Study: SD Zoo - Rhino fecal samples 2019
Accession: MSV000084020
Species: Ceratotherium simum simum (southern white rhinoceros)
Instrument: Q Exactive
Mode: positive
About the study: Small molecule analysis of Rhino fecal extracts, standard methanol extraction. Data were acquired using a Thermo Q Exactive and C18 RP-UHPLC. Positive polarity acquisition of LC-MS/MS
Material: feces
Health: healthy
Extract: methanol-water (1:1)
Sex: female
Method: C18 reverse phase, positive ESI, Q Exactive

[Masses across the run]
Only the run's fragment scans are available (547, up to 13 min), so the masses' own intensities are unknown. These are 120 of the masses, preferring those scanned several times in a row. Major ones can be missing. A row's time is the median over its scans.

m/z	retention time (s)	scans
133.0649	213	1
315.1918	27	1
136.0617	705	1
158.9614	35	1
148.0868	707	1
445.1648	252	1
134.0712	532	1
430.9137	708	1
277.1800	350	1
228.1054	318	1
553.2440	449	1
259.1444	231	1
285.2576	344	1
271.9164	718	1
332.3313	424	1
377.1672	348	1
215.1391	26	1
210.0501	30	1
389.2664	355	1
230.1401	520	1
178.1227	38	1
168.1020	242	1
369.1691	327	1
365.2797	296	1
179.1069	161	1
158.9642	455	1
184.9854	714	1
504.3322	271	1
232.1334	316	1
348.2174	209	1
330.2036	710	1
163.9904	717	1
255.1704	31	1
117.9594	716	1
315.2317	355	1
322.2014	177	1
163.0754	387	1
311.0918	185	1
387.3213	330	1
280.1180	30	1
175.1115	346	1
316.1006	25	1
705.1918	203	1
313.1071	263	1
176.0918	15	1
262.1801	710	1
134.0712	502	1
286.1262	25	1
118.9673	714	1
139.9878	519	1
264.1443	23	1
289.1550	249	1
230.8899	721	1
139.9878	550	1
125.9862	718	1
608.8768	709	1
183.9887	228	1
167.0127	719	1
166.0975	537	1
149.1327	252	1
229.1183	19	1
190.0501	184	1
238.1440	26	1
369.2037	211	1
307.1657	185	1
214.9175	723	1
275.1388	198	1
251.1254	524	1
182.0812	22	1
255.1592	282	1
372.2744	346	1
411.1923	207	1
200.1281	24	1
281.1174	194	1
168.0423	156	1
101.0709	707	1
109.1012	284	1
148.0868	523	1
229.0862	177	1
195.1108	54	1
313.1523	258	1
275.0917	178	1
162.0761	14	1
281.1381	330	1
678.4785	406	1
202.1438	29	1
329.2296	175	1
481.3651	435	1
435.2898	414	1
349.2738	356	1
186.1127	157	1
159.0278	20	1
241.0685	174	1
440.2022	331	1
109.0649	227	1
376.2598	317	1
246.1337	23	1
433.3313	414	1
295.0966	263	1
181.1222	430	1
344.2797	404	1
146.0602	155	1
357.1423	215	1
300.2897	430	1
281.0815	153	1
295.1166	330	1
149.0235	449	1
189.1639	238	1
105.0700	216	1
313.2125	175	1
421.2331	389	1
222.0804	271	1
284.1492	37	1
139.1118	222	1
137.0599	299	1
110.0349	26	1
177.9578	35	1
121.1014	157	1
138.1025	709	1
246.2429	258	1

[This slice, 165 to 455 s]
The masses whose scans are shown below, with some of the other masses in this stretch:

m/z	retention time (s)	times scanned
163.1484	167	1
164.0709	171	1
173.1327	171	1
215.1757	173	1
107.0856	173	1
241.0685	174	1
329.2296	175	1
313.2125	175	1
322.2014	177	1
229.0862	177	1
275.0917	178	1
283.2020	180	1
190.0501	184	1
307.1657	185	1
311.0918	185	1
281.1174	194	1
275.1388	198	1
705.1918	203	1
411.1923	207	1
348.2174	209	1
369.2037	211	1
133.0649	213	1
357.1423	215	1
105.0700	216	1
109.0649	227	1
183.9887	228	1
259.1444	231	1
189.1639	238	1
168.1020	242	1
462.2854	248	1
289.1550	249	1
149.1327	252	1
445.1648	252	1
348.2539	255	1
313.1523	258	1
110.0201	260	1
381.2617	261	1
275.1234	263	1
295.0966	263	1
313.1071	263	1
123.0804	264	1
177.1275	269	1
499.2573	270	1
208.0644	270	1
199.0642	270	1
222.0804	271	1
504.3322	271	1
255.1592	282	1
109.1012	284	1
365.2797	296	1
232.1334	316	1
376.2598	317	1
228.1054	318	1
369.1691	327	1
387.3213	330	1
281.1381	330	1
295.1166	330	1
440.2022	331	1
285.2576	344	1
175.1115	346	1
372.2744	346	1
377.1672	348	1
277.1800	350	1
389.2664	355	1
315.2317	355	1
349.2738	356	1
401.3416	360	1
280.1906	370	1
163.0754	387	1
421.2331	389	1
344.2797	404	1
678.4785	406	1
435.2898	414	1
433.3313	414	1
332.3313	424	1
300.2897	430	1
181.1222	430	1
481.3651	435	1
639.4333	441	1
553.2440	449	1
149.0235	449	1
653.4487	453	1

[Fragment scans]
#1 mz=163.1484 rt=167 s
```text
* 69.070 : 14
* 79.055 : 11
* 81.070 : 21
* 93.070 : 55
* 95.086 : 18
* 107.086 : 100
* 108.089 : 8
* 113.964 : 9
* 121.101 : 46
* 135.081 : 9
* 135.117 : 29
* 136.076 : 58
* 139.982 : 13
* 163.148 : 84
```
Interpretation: The ion is C12H19+.
Peaks:
- 163.148 C12H19+ precursor
- 135.117 C10H15+ (loss of C2H4)
- 121.101 C9H13+ (loss of C3H6)
- 107.086 C8H11+ (loss of C4H8)
- 95.086 C7H11+ (loss of C5H8)
- 93.070 C7H9+ (loss of C5H10)
- 81.070 C6H9+ (loss of C6H10)
- 79.055 C6H7+ (loss of C6H12)
- 69.070 C5H9+ (loss of C7H10)

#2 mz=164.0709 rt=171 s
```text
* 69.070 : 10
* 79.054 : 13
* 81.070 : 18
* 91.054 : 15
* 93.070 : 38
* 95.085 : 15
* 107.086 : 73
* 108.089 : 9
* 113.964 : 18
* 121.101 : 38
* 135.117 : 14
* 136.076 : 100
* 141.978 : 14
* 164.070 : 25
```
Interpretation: The ion is C9H10NO2+.
Peaks:
- 164.070 C9H10NO2+ precursor
- 136.076 C8H10NO+ (loss of CO)
- 93.070 C7H9+ (loss of C2HNO2)
- 91.054 C7H7+ (loss of C2H3NO2)
- 81.070 C6H9+ (loss of C3HNO2)
- 79.054 C6H7+ (loss of C3H3NO2)
Possible structures (probability):
- Tyrosine, NC(Cc1ccc(O)cc1)C(=O)O as [M+H-H2O]+ 11%
- 4-methyl-3a,7a-dihydroisoindole-1,3-dione, CC1=CC=CC2C(=O)NC(=O)C12 as [M+H]+ 4%
- none of these 85%

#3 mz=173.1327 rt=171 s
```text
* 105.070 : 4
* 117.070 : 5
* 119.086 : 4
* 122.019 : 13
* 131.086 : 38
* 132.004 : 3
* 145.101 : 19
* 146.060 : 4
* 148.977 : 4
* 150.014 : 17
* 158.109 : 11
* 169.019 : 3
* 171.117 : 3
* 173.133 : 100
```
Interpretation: The ion is C13H17+.
Peaks:
- 173.133 C13H17+ precursor
- 158.109 C12H14+•
- 145.101 C11H13+ (loss of C2H4)
- 131.086 C10H11+ (loss of C3H6)
- 119.086 C9H11+ (loss of C4H6)
- 117.070 C9H9+ (loss of C4H8)
- 105.070 C8H9+ (loss of C5H8)
Possible structures (probability):
- 4,6,7-trimethyl-1,2,3,4-tetrahydronaphthalen-1-ol, Cc1cc2c(cc1C)C(O)CCC2C as [M+H-H2O]+ 10%
- 2,2,4,7-tetramethyl-1,3-dihydroinden-1-ol, Cc1ccc(C)c2c1CC(C)(C)C2O as [M+H-H2O]+ 4%
- 1,1,6-Trimethyl-1,2-dihydronaphthalene, Cc1ccc2c(c1)C=CCC2(C)C as [M+H]+ 3%
- none of these 83%

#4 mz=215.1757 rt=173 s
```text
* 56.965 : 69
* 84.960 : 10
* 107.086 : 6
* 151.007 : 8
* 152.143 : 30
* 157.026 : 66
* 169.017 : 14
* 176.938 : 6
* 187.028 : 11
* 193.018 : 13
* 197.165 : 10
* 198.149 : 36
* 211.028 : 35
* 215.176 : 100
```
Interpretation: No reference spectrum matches. Formula: undetermined. Losses from the precursor: NH3 to 198.149, H2O to 197.165. Low-mass fragments fit 152.143 C10H18N+, 107.086 C8H11+.

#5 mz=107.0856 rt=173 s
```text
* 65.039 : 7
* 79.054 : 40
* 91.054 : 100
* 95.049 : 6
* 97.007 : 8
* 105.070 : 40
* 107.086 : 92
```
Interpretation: The ion is C8H11+.
Peaks:
- 107.086 C8H11+ precursor
- 91.054 C7H7+ (loss of CH4)
- 79.054 C6H7+ (loss of C2H4)
- 65.039 C5H5+ (loss of C3H6)

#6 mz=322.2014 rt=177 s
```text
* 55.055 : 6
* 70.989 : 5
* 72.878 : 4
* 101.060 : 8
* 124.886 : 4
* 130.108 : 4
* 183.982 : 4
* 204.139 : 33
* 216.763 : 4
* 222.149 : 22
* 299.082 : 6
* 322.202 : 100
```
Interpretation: The ion is C18H28NO4+.
Peaks:
- 322.202 C18H28NO4+ precursor
- 222.149 C13H20NO2+ (loss of C5H8O2)
- 204.139 C13H18NO+ (loss of C5H10O3)
- 101.060 C5H9O2+
- 55.055 C4H7+

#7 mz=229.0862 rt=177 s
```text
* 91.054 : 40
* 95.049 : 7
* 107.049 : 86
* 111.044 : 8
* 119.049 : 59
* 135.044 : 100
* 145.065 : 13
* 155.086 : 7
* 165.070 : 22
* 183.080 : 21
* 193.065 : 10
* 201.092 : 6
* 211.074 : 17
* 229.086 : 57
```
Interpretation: The ion is C14H13O3+.
Peaks:
- 229.086 C14H13O3+ precursor
- 201.092 C13H13O2+ (loss of CO)
- 193.065 C14H9O+ (loss of 2 H2O)
- 183.080 C13H11O+ (loss of CH2O2)
- 165.070 C13H9+ (loss of CH2O2 + H2O)
- 155.086 C12H11+ (loss of C2H2O3)
- 145.065 C10H9O+ (loss of C4H4O2)
- 135.044 C8H7O2+ (loss of C6H6O)
- 119.049 C8H7O+ (loss of C6H6O2)
- 111.044 C6H7O2+ (loss of C8H6O)
- 107.049 C7H7O+ (loss of C7H6O2)
- 95.049 C6H7O+ (loss of C8H6O2)
- 91.054 C7H7+ (loss of C7H6O3)

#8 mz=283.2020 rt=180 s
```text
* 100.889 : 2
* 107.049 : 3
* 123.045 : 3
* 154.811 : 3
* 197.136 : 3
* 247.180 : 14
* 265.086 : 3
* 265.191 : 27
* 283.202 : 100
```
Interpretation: Ion formula probably C15H27N2O3+.
Peaks:
- 283.202 C15H27N2O3+ precursor
- 265.191 C15H25N2O2+ (loss of H2O)
- 247.180 C15H23N2O+ (loss of 2 H2O)
- 123.045 C7H7O2+ (loss of C8H20N2O)
- 107.049 C7H7O+ (loss of C8H20N2O2)

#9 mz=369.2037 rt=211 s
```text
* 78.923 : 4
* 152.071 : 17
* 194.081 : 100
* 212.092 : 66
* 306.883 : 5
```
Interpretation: Ion formula probably C21H30NaO4+. Another ion of the same compound would help confirm this. Much of the strong signal is not assigned to this ion.

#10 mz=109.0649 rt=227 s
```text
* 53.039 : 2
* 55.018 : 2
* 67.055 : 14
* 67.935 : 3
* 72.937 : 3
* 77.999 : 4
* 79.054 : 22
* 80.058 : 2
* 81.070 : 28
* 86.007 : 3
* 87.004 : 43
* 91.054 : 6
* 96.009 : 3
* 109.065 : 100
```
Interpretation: The ion is C7H9O+.
Peaks:
- 109.065 C7H9O+ precursor
- 91.054 C7H7+ (loss of H2O)
- 81.070 C6H9+ (loss of CO)
- 79.054 C6H7+ (loss of CH2O)
- 67.055 C5H7+ (loss of C2H2O)
- 55.018 C3H3O+ (loss of C4H6)
- 53.039 C4H5+ (loss of C3H4O)

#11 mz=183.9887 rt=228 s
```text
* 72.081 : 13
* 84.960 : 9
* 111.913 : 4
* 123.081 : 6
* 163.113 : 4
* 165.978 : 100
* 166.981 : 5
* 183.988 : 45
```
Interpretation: Likely inorganic or metal-containing ion.

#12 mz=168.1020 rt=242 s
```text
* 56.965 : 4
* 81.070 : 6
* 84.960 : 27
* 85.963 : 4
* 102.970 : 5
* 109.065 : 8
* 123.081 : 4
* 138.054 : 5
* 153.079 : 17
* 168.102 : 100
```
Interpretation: Likely formula C9H13NO2 ([M+H]+, ion C9H14NO2+).

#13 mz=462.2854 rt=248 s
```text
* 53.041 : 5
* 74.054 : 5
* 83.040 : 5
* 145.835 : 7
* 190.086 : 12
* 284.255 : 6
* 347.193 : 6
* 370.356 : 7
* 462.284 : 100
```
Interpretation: Ion formula probably C26H40NO6+.

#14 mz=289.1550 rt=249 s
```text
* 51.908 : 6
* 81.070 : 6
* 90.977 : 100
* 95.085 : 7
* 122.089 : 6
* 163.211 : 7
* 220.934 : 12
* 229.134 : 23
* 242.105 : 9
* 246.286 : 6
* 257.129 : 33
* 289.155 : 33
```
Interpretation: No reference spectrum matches. Formula: undetermined. Losses from the precursor: CH4O to 257.129, C2H4O2 to 229.134. Low-mass fragments fit 95.085 C7H11+, 81.070 C6H9+.

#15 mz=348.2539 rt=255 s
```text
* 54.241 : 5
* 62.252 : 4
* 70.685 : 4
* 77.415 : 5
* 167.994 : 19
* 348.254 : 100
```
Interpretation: Ion formula probably C21H34NO3+. This scan alone may not settle the call.

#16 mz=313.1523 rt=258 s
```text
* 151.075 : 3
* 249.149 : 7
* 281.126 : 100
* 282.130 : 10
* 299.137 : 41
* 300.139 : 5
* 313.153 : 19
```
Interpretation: Likely formula C16H22N2O3 ([M+Na]+, ion C16H22N2NaO3+).
Peaks:
- 313.153 C16H22N2NaO3+ precursor
- 299.137 C15H20N2NaO3+ (loss of CH2)
- 281.126 C15H18N2NaO2+ (loss of CH4O)
- 249.149 C15H21O3+ (loss of CHN2Na)

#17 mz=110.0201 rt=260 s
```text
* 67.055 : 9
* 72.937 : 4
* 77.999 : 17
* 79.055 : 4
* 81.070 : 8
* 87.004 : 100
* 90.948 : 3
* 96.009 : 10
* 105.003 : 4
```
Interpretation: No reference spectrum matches. Formula: undetermined.

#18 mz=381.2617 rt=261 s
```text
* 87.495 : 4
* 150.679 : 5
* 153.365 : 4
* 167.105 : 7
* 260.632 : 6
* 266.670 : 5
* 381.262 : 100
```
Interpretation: Ion formula probably C20H38NaO5+. This scan alone may not settle the call.

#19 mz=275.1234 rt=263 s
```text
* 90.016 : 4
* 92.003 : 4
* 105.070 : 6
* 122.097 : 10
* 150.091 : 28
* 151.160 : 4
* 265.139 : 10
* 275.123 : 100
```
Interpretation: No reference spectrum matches. Formula: undetermined. Low-mass fragments fit 122.097 C8H12N+.

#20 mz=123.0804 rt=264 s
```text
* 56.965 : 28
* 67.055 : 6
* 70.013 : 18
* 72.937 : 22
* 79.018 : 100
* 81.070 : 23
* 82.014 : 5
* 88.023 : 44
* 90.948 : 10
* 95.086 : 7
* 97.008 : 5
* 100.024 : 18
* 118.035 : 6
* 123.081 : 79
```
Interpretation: Likely formula C8H10O ([M+H]+, ion C8H11O+).

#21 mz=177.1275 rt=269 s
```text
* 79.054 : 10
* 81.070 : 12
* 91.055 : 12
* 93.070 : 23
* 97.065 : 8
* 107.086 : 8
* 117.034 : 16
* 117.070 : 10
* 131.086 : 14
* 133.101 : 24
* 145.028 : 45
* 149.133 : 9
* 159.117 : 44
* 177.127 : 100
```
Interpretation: The ion is C12H17O+.
Peaks:
- 177.127 C12H17O+ precursor
- 159.117 C12H15+ (loss of H2O)
- 149.133 C11H17+ (loss of CO)
- 133.101 C10H13+ (loss of C2H4O)
- 131.086 C10H11+ (loss of C2H6O)
- 117.070 C9H9+ (loss of C3H8O)
- 107.086 C8H11+ (loss of C4H6O)
- 97.065 C6H9O+ (loss of C6H8)
- 93.070 C7H9+ (loss of C5H8O)
- 91.055 C7H7+ (loss of C5H10O)
- 81.070 C6H9+ (loss of C6H8O)
- 79.054 C6H7+ (loss of C6H10O)

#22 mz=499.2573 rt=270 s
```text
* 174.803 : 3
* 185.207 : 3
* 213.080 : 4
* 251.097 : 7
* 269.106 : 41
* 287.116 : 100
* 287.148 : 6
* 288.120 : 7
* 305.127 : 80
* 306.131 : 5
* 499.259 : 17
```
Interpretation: Ion formula probably C29H36N2NaO4+. Another ion of the same compound would help confirm this.
Peaks:
- 499.259 C29H36N2NaO4+ precursor
- 305.127 C17H18N2NaO2+ (loss of C12H18O2)
- 287.116 C17H16N2NaO+
- 269.106 C17H14N2Na+

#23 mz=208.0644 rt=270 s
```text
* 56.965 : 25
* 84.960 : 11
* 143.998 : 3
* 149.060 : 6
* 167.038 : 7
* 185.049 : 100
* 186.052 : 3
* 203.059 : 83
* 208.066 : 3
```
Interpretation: Probably not a sample metabolite as such: calcium adduct ion, CaC9H14NO2+.

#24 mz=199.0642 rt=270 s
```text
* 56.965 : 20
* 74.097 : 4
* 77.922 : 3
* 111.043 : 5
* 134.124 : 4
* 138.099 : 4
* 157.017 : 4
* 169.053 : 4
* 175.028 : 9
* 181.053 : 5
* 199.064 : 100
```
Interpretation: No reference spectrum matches. Formula: undetermined. Losses from the precursor: H2O to 181.053, CH2O to 169.053, C3H6 to 157.017.

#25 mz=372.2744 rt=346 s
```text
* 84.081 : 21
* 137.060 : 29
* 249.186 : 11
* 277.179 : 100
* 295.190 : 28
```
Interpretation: Ion formula probably C20H38NO5+.
Peaks:
- 295.190 C17H27O4+
- 277.179 C17H25O3+
- 137.060 C8H9O2+

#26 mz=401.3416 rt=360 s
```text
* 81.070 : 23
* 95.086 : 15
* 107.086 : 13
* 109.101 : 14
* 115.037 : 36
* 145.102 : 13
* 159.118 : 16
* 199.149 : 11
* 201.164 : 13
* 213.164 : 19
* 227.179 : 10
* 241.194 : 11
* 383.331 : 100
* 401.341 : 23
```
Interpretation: Ion formula probably C27H45O2+. Likely class: Steroids and steroid derivatives.
Peaks:
- 401.341 C27H45O2+ precursor
- 383.331 C27H43O+ (loss of H2O)
- 241.194 C18H25+ (loss of C9H20O2)
- 227.179 C17H23+ (loss of C10H22O2)
- 213.164 C16H21+ (loss of C11H24O2)
- 201.164 C15H21+
- 199.149 C15H19+
- 159.118 C12H15+
- 145.102 C11H13+
- 109.101 C8H13+
- 107.086 C8H11+
- 95.086 C7H11+
- 81.070 C6H9+
Possible structures for C27H44O2 [M+H]+ (probability):
- 27alpha-Hydroxy-8-dehydrocholesterol, CC(CO)CCCC(C)C1CCC2C3=C(CCC21C)C1(C)CCC(O)CC1=CC3 14%
- cholesta-5,7-dien-3beta,25-diol, CC(CCCC(C)(C)O)C1CCC2C3=CC=C4CC(O)CCC4(C)C3CCC21C 7%
- cholesta-5,7-dien-3beta,24S-diol, CC(C)C(O)CCC(C)C1CCC2C3=CC=C4CC(O)CCC4(C)C3CCC21C 5%
- none of these 74%

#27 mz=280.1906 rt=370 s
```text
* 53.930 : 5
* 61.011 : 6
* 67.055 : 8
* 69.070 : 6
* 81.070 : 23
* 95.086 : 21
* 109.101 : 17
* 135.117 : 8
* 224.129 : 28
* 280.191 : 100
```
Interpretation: Ion formula probably C16H26NO3+. This scan alone may not settle the call.
Peaks:
- 280.191 C16H26NO3+ precursor
- 224.129 C12H18NO3+ (loss of C4H8)
- 135.117 C10H15+ (loss of C6H11NO3)
- 109.101 C8H13+ (loss of C8H13NO3)
- 95.086 C7H11+ (loss of C9H15NO3)
- 81.070 C6H9+ (loss of C10H17NO3)
- 69.070 C5H9+
- 67.055 C5H7+

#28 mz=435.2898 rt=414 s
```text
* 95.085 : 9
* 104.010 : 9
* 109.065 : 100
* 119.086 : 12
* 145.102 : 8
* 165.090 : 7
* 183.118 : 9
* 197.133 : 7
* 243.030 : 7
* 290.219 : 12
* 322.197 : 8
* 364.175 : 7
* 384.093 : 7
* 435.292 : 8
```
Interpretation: Ion formula probably C29H39O3+.
Peaks:
- 435.292 C29H39O3+ precursor
- 197.133 C15H17+
- 183.118 C14H15+
- 165.090 C10H13O2+
- 145.102 C11H13+
- 119.086 C9H11+
- 109.065 C7H9O+
- 95.085 C7H11+
Possible structures for C29H38O3 [M+H]+ (probability):
- CC1CC2=CC(=O)CCC2(C)C2C(C)CC3(C)C(OC(=O)Cc4ccccc4)CCC3C12 13%
- CC(COC(=O)c1ccccc1)C1CCC2C3CCC4=CC(=O)CCC4(C)C3CCC12C 10%
- COC(=O)C(Cc1ccccc1)C1CCC2C3CCC4CC(=O)C=CC4(C)C3CCC12C 8%
- CC(C)C1CCC2C3CCC4=CC(=O)CCC4(C)C3CC(OC(=O)c3ccccc3)C12C 7%
- Testosterone phenylbutyrate, CC12CCC(=O)C=C1CCC1C2CCC2(C)C(OC(=O)CCCc3ccccc3)CCC12 7%
- none of these 55%

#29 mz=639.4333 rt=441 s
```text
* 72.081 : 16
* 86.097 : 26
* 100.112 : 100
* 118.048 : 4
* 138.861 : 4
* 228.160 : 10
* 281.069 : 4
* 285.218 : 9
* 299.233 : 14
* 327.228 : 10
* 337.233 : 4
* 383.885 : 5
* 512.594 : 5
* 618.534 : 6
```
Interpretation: Likely formula C33H58N4O8 ([M+H]+, ion C33H59N4O8+). This scan alone may not settle the call.
Peaks:
- 337.233 C15H33N2O6+
- 327.228 C17H31N2O4+
- 299.233 C16H31N2O3+
- 285.218 C15H29N2O3+
- 228.160 C12H22NO3+
- 100.112 C6H14N+
- 86.097 C5H12N+
- 72.081 C4H10N+
Possible structures for C33H58N4O8 [M+H]+ (probability):
- Sporidesmolide-I, CC(C)CC1N=C(O)C(C(C)C)N=C(O)C(C(C)C)OC(=O)C(CC(C)C)N(C)C(=O)C(C(C)C)N=C(O)C(C(C)C)OC1=O 27%
- CC(C)CC1NC(=O)C(C(C)C)NC(=O)CC(C)COC(=O)C(CC(C)C)N(C)C(=O)C(C(C)C)NC(=O)C(C(C)C)OC1=O 12%
- none of these 61%

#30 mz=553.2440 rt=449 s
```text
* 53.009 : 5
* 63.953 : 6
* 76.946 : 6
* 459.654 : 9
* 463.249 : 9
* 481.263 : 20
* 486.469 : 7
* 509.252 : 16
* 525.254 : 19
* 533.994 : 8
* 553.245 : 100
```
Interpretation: Ion formula probably C32H33N4O5+. This scan alone may not settle the call.

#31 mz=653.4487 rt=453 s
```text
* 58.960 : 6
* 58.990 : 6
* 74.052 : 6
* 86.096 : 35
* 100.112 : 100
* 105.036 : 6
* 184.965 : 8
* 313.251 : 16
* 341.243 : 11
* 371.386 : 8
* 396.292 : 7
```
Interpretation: Tentatively Sporidesmolide II, CCC(C)C1N=C(O)C(C(C)C)OC(=O)C(CC(C)C)N(C)C(=O)C(C(C)C)N=C(O)C(C(C)C)OC(=O)C(CC(C)C)N=C1O or a related isomer (C34H60N4O8, [M+H]+).
Peaks:
- 341.243 C18H33N2O4+
- 313.251 C20H31N3+•
- 100.112 C6H14N+
- 86.096 C5H12N+

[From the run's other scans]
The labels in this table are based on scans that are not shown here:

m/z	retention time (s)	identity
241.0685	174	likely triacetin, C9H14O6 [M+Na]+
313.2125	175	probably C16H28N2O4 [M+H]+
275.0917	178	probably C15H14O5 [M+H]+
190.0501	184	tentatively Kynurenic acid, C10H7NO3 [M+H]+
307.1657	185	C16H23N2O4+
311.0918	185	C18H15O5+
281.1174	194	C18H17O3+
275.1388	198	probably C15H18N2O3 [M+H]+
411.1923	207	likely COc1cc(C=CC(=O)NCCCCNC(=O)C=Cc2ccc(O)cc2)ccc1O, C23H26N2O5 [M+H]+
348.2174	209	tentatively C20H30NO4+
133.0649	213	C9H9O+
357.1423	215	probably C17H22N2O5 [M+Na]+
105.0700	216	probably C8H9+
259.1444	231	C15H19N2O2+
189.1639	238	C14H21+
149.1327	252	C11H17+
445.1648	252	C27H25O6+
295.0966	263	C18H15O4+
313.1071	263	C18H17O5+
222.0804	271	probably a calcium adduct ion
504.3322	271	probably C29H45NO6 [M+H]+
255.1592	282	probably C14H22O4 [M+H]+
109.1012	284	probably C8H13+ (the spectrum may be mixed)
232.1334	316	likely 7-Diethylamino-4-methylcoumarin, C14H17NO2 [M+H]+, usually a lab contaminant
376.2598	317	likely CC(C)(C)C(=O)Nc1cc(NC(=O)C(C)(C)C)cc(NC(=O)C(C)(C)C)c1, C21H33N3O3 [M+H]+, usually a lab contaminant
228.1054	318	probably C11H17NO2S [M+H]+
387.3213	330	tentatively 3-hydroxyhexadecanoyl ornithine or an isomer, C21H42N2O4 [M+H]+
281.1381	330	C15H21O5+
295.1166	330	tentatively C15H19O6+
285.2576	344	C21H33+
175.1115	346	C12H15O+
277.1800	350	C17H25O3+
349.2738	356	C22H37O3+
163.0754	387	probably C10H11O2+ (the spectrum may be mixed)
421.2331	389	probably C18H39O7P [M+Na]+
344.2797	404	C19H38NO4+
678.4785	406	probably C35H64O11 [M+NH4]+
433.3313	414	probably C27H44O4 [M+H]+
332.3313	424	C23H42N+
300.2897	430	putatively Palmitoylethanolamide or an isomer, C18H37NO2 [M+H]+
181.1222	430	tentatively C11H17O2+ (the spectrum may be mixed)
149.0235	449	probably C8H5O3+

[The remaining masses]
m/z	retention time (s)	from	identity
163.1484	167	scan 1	C12H19+
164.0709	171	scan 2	C9H10NO2+
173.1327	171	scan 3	C13H17+
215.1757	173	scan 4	unknown
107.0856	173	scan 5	C8H11+
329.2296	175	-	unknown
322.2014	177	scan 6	C18H28NO4+
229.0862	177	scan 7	C14H13O3+
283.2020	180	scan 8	tentatively C15H27N2O3+
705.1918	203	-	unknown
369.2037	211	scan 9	tentatively C21H30NaO4+ (the spectrum may be mixed)
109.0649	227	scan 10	C7H9O+
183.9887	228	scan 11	probably an inorganic or metal-containing ion
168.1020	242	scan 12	probably C9H13NO2 [M+H]+
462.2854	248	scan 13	tentatively C26H40NO6+
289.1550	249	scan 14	unknown
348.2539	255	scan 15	tentatively C21H34NO3+
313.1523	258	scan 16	probably C16H22N2O3 [M+Na]+
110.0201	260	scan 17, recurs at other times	unknown (perhaps background, or a peak's tail)
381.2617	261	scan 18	tentatively C20H38NaO5+
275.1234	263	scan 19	unknown
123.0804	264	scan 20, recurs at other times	probably C8H10O [M+H]+ (perhaps background, or a peak's tail)
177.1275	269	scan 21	C12H17O+
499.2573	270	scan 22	tentatively C29H36N2NaO4+
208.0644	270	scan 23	probably a calcium adduct ion
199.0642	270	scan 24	unknown
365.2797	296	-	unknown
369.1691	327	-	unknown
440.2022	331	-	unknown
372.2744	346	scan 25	tentatively C20H38NO5+
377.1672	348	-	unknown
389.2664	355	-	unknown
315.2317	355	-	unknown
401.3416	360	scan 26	tentatively C27H45O2+
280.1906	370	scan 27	tentatively C16H26NO3+
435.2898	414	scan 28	tentatively C29H39O3+
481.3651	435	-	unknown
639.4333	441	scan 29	probably C33H58N4O8 [M+H]+
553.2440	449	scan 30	tentatively C32H33N4O5+
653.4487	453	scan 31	tentatively Sporidesmolide II or an isomer, C34H60N4O8 [M+H]+